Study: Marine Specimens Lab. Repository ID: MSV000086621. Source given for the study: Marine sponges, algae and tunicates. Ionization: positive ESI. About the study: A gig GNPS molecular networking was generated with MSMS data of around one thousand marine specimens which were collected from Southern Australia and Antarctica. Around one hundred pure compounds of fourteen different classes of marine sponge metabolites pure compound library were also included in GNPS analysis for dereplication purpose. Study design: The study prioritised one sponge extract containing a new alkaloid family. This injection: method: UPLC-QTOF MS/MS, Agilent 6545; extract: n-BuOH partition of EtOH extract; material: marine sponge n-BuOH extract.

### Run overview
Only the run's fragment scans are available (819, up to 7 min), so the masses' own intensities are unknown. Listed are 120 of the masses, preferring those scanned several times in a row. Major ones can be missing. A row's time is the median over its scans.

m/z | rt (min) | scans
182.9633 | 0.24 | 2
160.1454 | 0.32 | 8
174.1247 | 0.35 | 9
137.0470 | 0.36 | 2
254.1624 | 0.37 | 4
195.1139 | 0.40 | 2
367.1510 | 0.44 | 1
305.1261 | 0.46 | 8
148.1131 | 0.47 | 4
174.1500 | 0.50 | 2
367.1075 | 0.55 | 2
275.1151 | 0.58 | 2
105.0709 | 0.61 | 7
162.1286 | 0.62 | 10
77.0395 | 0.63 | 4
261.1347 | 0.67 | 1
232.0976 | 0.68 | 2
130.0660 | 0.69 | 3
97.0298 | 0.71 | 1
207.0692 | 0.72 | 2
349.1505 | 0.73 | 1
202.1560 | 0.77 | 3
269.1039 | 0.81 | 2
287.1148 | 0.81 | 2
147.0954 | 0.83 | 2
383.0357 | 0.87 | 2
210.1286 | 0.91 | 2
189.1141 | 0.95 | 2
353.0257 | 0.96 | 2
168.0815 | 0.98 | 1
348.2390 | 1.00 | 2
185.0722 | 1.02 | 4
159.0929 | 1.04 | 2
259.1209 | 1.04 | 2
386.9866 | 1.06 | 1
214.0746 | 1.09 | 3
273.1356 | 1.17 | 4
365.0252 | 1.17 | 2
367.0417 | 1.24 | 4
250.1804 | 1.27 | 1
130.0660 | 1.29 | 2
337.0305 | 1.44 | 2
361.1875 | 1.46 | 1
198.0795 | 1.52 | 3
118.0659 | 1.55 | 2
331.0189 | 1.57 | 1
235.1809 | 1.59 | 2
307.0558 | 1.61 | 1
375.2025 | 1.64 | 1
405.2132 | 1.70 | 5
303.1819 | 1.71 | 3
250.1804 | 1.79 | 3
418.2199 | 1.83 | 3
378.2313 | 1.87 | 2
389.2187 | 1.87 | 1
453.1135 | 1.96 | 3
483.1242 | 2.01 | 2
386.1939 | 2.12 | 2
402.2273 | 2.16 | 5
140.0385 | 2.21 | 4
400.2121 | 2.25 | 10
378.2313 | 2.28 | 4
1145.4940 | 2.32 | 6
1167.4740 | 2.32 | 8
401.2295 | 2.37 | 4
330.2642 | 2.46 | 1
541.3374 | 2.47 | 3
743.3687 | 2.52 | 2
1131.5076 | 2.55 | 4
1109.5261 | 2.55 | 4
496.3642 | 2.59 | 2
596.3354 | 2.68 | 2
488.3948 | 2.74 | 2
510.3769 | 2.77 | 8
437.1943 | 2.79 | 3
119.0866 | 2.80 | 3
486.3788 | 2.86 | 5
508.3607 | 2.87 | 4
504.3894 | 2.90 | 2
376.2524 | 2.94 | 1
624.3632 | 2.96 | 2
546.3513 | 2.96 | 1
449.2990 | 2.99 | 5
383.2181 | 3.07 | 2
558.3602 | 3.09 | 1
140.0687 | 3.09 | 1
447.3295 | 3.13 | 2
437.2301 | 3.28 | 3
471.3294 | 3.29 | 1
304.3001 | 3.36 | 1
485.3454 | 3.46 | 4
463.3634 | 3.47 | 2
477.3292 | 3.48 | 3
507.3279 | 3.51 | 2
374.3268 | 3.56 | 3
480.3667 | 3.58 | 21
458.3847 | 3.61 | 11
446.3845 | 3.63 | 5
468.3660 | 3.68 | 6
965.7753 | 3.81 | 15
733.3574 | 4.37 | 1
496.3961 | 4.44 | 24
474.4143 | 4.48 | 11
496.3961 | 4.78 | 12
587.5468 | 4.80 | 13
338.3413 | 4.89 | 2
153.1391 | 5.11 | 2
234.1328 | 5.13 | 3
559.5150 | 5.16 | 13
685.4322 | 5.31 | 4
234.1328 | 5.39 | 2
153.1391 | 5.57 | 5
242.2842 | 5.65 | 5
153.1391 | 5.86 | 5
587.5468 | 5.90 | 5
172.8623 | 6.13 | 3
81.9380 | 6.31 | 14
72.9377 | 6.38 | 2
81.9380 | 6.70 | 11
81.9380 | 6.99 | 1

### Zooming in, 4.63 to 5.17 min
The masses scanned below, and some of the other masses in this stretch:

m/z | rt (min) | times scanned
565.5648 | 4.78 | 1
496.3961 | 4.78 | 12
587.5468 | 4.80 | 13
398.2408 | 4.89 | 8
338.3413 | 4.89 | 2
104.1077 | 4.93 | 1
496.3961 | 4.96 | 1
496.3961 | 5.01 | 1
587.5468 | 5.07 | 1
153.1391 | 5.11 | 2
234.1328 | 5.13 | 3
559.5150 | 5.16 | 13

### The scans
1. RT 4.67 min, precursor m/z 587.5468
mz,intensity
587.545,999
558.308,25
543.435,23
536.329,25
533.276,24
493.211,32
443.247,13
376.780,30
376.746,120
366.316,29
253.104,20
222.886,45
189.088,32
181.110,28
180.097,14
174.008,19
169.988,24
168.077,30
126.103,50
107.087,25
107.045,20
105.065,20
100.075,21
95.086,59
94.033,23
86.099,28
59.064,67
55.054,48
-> The ion is C36H72N2NaO2+. Another ion of the same compound would help confirm this.

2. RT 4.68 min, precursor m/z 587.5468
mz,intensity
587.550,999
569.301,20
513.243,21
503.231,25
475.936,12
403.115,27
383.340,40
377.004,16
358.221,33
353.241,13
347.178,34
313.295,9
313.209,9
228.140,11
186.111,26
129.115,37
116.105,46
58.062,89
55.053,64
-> The ion is C36H72N2NaO2+. Another ion of the same compound would help confirm this.

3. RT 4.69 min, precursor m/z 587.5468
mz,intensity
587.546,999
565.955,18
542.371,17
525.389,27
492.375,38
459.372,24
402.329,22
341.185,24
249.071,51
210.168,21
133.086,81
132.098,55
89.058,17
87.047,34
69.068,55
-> The ion is C36H72N2NaO2+. Another ion of the same compound would help confirm this.

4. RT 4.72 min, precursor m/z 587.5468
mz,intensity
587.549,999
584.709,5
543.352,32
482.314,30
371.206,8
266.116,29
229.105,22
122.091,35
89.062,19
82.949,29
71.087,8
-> The ion is C36H72N2NaO2+. Another ion of the same compound would help confirm this.

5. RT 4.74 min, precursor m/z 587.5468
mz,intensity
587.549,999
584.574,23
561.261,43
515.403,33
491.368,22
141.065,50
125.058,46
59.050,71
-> The ion is C36H72N2NaO2+. Another ion of the same compound would help confirm this.

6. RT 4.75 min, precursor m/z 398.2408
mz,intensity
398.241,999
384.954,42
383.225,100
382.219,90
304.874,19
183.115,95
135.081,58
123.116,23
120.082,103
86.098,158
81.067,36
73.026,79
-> Ion C21H33N3NaO3+, likely [M+Na]+ of C21H33N3O3; structure open. Another ion of the same compound would help confirm this.
Peak assignments:
  m/z 398.241 C21H33N3NaO3+ (precursor)
  m/z 135.081 C9H11O+
  m/z 123.116 C9H15+
  m/z 120.082 C8H10N+

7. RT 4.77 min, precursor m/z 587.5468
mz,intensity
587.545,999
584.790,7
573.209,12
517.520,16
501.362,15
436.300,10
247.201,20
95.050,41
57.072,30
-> Likely N-[2-(hexadecanoylamino)ethyl]octadecanamide, CCCCCCCCCCCCCCCCCC(=O)NCCNC(=O)CCCCCCCCCCCCCCC or a close isomer (C36H72N2O2, [M+Na]+). Class: Fatty Acyls. Another ion of the same compound would help confirm this.
Peak assignments:
  m/z 587.545 C36H72N2NaO2+ (precursor)
  m/z 247.201 C15H28NaO+
  m/z 95.050 C6H7O+

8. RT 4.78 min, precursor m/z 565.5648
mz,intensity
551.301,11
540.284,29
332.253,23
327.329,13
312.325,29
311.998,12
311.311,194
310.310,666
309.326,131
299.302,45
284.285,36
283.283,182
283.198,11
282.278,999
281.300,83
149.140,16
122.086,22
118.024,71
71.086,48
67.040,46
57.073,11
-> Elutes with scan 7, and together they fit one molecule, C36H72N2O2, as [M+Na]+ there and [M+H]+ here. Likely N-[2-(hexadecanoylamino)ethyl]octadecanamide, CCCCCCCCCCCCCCCCCC(=O)NCCNC(=O)CCCCCCCCCCCCCCC or a close isomer (C36H72N2O2, [M+H]+). A better scan would help confirm this.
Peak assignments:
  m/z 310.310 C20H40NO+
  m/z 309.326 C20H41N2+
  m/z 282.278 C18H36NO+
  m/z 71.086 C5H11+

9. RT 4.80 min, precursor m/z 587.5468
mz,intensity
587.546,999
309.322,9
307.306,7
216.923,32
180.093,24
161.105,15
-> The ion is C36H72N2NaO2+. Another ion of the same compound would help confirm this.

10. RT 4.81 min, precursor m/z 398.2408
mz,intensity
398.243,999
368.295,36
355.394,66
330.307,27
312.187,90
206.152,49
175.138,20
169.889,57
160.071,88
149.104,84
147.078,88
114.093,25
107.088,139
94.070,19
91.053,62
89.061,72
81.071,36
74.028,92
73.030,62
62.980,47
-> Ion formula probably C21H33N3NaO3+. Another ion of the same compound would help confirm this.

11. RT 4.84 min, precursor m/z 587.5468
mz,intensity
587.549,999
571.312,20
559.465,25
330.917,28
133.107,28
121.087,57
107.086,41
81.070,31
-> Tentatively N-[2-(hexadecanoylamino)ethyl]octadecanamide, CCCCCCCCCCCCCCCCCC(=O)NCCNC(=O)CCCCCCCCCCCCCCC or a related isomer (C36H72N2O2, [M+Na]+). Another ion of the same compound would help confirm this.
Peak assignments:
  m/z 587.549 C36H72N2NaO2+ (precursor)
  m/z 107.086 C8H11+
  m/z 81.070 C6H9+

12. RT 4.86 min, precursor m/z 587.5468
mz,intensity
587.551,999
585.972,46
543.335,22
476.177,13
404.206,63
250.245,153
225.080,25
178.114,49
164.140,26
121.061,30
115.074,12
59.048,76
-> The ion is C36H72N2NaO2+. Another ion of the same compound would help confirm this.

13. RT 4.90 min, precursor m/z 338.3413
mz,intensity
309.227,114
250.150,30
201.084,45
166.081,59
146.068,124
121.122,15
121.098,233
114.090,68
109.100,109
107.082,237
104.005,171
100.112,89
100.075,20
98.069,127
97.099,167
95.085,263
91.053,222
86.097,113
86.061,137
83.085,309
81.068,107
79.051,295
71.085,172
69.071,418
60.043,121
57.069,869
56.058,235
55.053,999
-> Ion C22H44NO+, likely [M+H]+ of C22H43NO; structure open.
Peak assignments:
  m/z 114.090 C6H12NO+
  m/z 109.100 C8H13+
  m/z 100.112 C6H14N+
  m/z 95.085 C7H11+
  m/z 91.053 C7H7+
  m/z 86.097 C5H12N+
  m/z 86.061 C4H8NO+
  m/z 83.085 C6H11+
  m/z 71.085 C5H11+
  m/z 69.071 C5H9+
  m/z 60.043 C2H6NO+
  m/z 57.069 C4H9+
  m/z 55.053 C4H7+

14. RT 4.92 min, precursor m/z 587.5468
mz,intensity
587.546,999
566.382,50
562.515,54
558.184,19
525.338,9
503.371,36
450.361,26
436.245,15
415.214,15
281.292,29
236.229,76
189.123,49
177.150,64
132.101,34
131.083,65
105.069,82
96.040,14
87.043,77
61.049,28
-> Tentatively N-[2-(hexadecanoylamino)ethyl]octadecanamide, CCCCCCCCCCCCCCCCCC(=O)NCCNC(=O)CCCCCCCCCCCCCCC or a related isomer (C36H72N2O2, [M+Na]+). Another ion of the same compound would help confirm this.
Peak assignments:
  m/z 587.546 C36H72N2NaO2+ (precursor)
  m/z 189.123 C11H18NaO+
  m/z 132.101 C6H14NO2+
  m/z 87.043 C4H7O2+

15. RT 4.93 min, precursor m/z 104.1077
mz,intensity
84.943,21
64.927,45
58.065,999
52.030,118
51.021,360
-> The ion is C5H14NO+. Class: Organonitrogen compounds. A better scan would help confirm this.
Peak assignments:
  m/z 58.065 C3H8N+ (loss of C2H6O)

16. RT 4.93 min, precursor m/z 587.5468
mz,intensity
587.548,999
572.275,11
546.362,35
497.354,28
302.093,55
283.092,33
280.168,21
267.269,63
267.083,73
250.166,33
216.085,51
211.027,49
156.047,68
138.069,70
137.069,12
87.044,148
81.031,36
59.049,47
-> Ion formula probably C36H72N2NaO2+. Another ion of the same compound would help confirm this.

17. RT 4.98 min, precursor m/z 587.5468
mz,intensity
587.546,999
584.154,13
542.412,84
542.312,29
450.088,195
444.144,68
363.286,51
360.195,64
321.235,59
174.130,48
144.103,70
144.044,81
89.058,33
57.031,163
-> The ion is C36H72N2NaO2+. Another ion of the same compound would help confirm this.

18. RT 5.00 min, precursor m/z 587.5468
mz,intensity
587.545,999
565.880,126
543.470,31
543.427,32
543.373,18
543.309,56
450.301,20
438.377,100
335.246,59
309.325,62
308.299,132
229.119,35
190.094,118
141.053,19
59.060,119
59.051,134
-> The ion is C36H72N2NaO2+. Another ion of the same compound would help confirm this.

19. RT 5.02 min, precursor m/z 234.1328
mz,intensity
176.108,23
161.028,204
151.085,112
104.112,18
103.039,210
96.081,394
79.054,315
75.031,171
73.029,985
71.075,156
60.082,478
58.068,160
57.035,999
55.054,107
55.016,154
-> The ion is C10H20NO5+.
Peak assignments:
  m/z 103.039 C4H7O3+
  m/z 96.081 C6H10N+
  m/z 79.054 C6H7+
  m/z 73.029 C3H5O2+
  m/z 60.082 C3H10N+
  m/z 55.054 C4H7+
Ranked candidates:
  C[N+](C)(C)CCOC(=O)C(O)CCC(=O)O as [M]+ (in silico): 9%
  Hydroxypropionylcarnitine, C[N+](C)(C)CC(CC(=O)[O-])OC(=O)CCO as [M+H]+: 6%
  something else: 85%

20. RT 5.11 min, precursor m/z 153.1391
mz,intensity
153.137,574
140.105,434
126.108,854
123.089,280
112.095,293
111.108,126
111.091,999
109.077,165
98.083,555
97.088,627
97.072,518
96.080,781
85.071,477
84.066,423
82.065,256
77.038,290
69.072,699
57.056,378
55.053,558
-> The ion is C9H17N2+.
Peak assignments:
  m/z 153.137 C9H17N2+ (precursor)
  m/z 111.091 C6H11N2+ (loss of C3H6)
  m/z 109.077 C6H9N2+ (loss of C3H8)
  m/z 96.080 C6H10N+ (loss of C3H7N)
  m/z 82.065 C5H8N+ (loss of C4H9N)
  m/z 77.038 C6H5+
  m/z 55.053 C4H7+ (loss of C5H10N2)

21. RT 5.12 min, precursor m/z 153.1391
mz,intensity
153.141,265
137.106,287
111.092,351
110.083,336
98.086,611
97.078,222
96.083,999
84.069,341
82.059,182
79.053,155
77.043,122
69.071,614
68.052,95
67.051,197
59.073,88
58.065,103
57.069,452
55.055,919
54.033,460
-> The ion is C9H17N2+.
Peak assignments:
  m/z 137.106 C8H13N2+ (loss of CH4)
  m/z 111.092 C6H11N2+ (loss of C3H6)
  m/z 79.053 C6H7+ (loss of C3H10N2)
  m/z 69.071 C5H9+ (loss of C4H8N2)
  m/z 58.065 C3H8N+ (loss of C6H9N)
  m/z 57.069 C4H9+ (loss of C5H8N2)
  m/z 55.055 C4H7+ (loss of C5H10N2)
  m/z 54.033 C3H4N+ (loss of C6H13N)

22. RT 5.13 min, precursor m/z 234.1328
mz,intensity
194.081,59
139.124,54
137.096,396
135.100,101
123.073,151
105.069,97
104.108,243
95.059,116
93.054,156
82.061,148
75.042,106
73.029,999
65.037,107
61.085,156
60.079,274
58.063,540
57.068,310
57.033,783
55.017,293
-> Ion formula probably C10H20NO5+.
Peak assignments:
  m/z 137.096 C9H13O+
  m/z 135.100 C6H15O3+ (loss of C4H5NO2)
  m/z 105.069 C8H9+
  m/z 104.108 C5H14NO+
  m/z 93.054 C3H9O3+
  m/z 73.029 C3H5O2+
  m/z 60.079 C3H10N+
  m/z 57.033 C3H5O+
  m/z 55.017 C3H3O+
Ranked candidates for C10H16O5 [M+NH4]+:
  1-[1-(oxiran-2-ylmethoxy)ethoxy]ethyl prop-2-enoate, C=CC(=O)OC(C)OC(C)OCC1CO1: 10%
  something else: 90%

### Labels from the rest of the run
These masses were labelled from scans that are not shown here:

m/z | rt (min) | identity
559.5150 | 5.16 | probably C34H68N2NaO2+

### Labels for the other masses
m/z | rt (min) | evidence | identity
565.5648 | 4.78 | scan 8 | likely N-[2-(hexadecanoylamino)ethyl]octadecanamide or an isomer, C36H72N2O2 [M+H]+, usually a lab contaminant
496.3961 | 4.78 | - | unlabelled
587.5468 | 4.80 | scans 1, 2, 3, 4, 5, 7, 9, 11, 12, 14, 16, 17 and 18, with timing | probably [M+Na]+ of the molecule that gives 565.5648 (likely N-[2-(hexadecanoylamino)ethyl]octadecanamide or an isomer), usually a lab contaminant
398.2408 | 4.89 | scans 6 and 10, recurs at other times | probably C21H33N3O3 [M+Na]+ (perhaps background, or a peak's tail)
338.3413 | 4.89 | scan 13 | probably C22H43NO [M+H]+
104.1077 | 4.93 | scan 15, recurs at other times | probably C5H14NO+ (perhaps background, or a peak's tail)
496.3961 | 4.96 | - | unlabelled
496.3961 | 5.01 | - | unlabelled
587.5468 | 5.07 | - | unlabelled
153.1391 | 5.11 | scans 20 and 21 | C9H17N2+
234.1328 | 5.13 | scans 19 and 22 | C10H20NO5+

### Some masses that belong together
- At 4.78 min, 2 masses probably come from one molecule, likely N-[2-(hexadecanoylamino)ethyl]octadecanamide or an isomer (C36H72N2O2), usually a lab contaminant: 565.5648 [M+H]+ and 587.5468 [M+Na]+.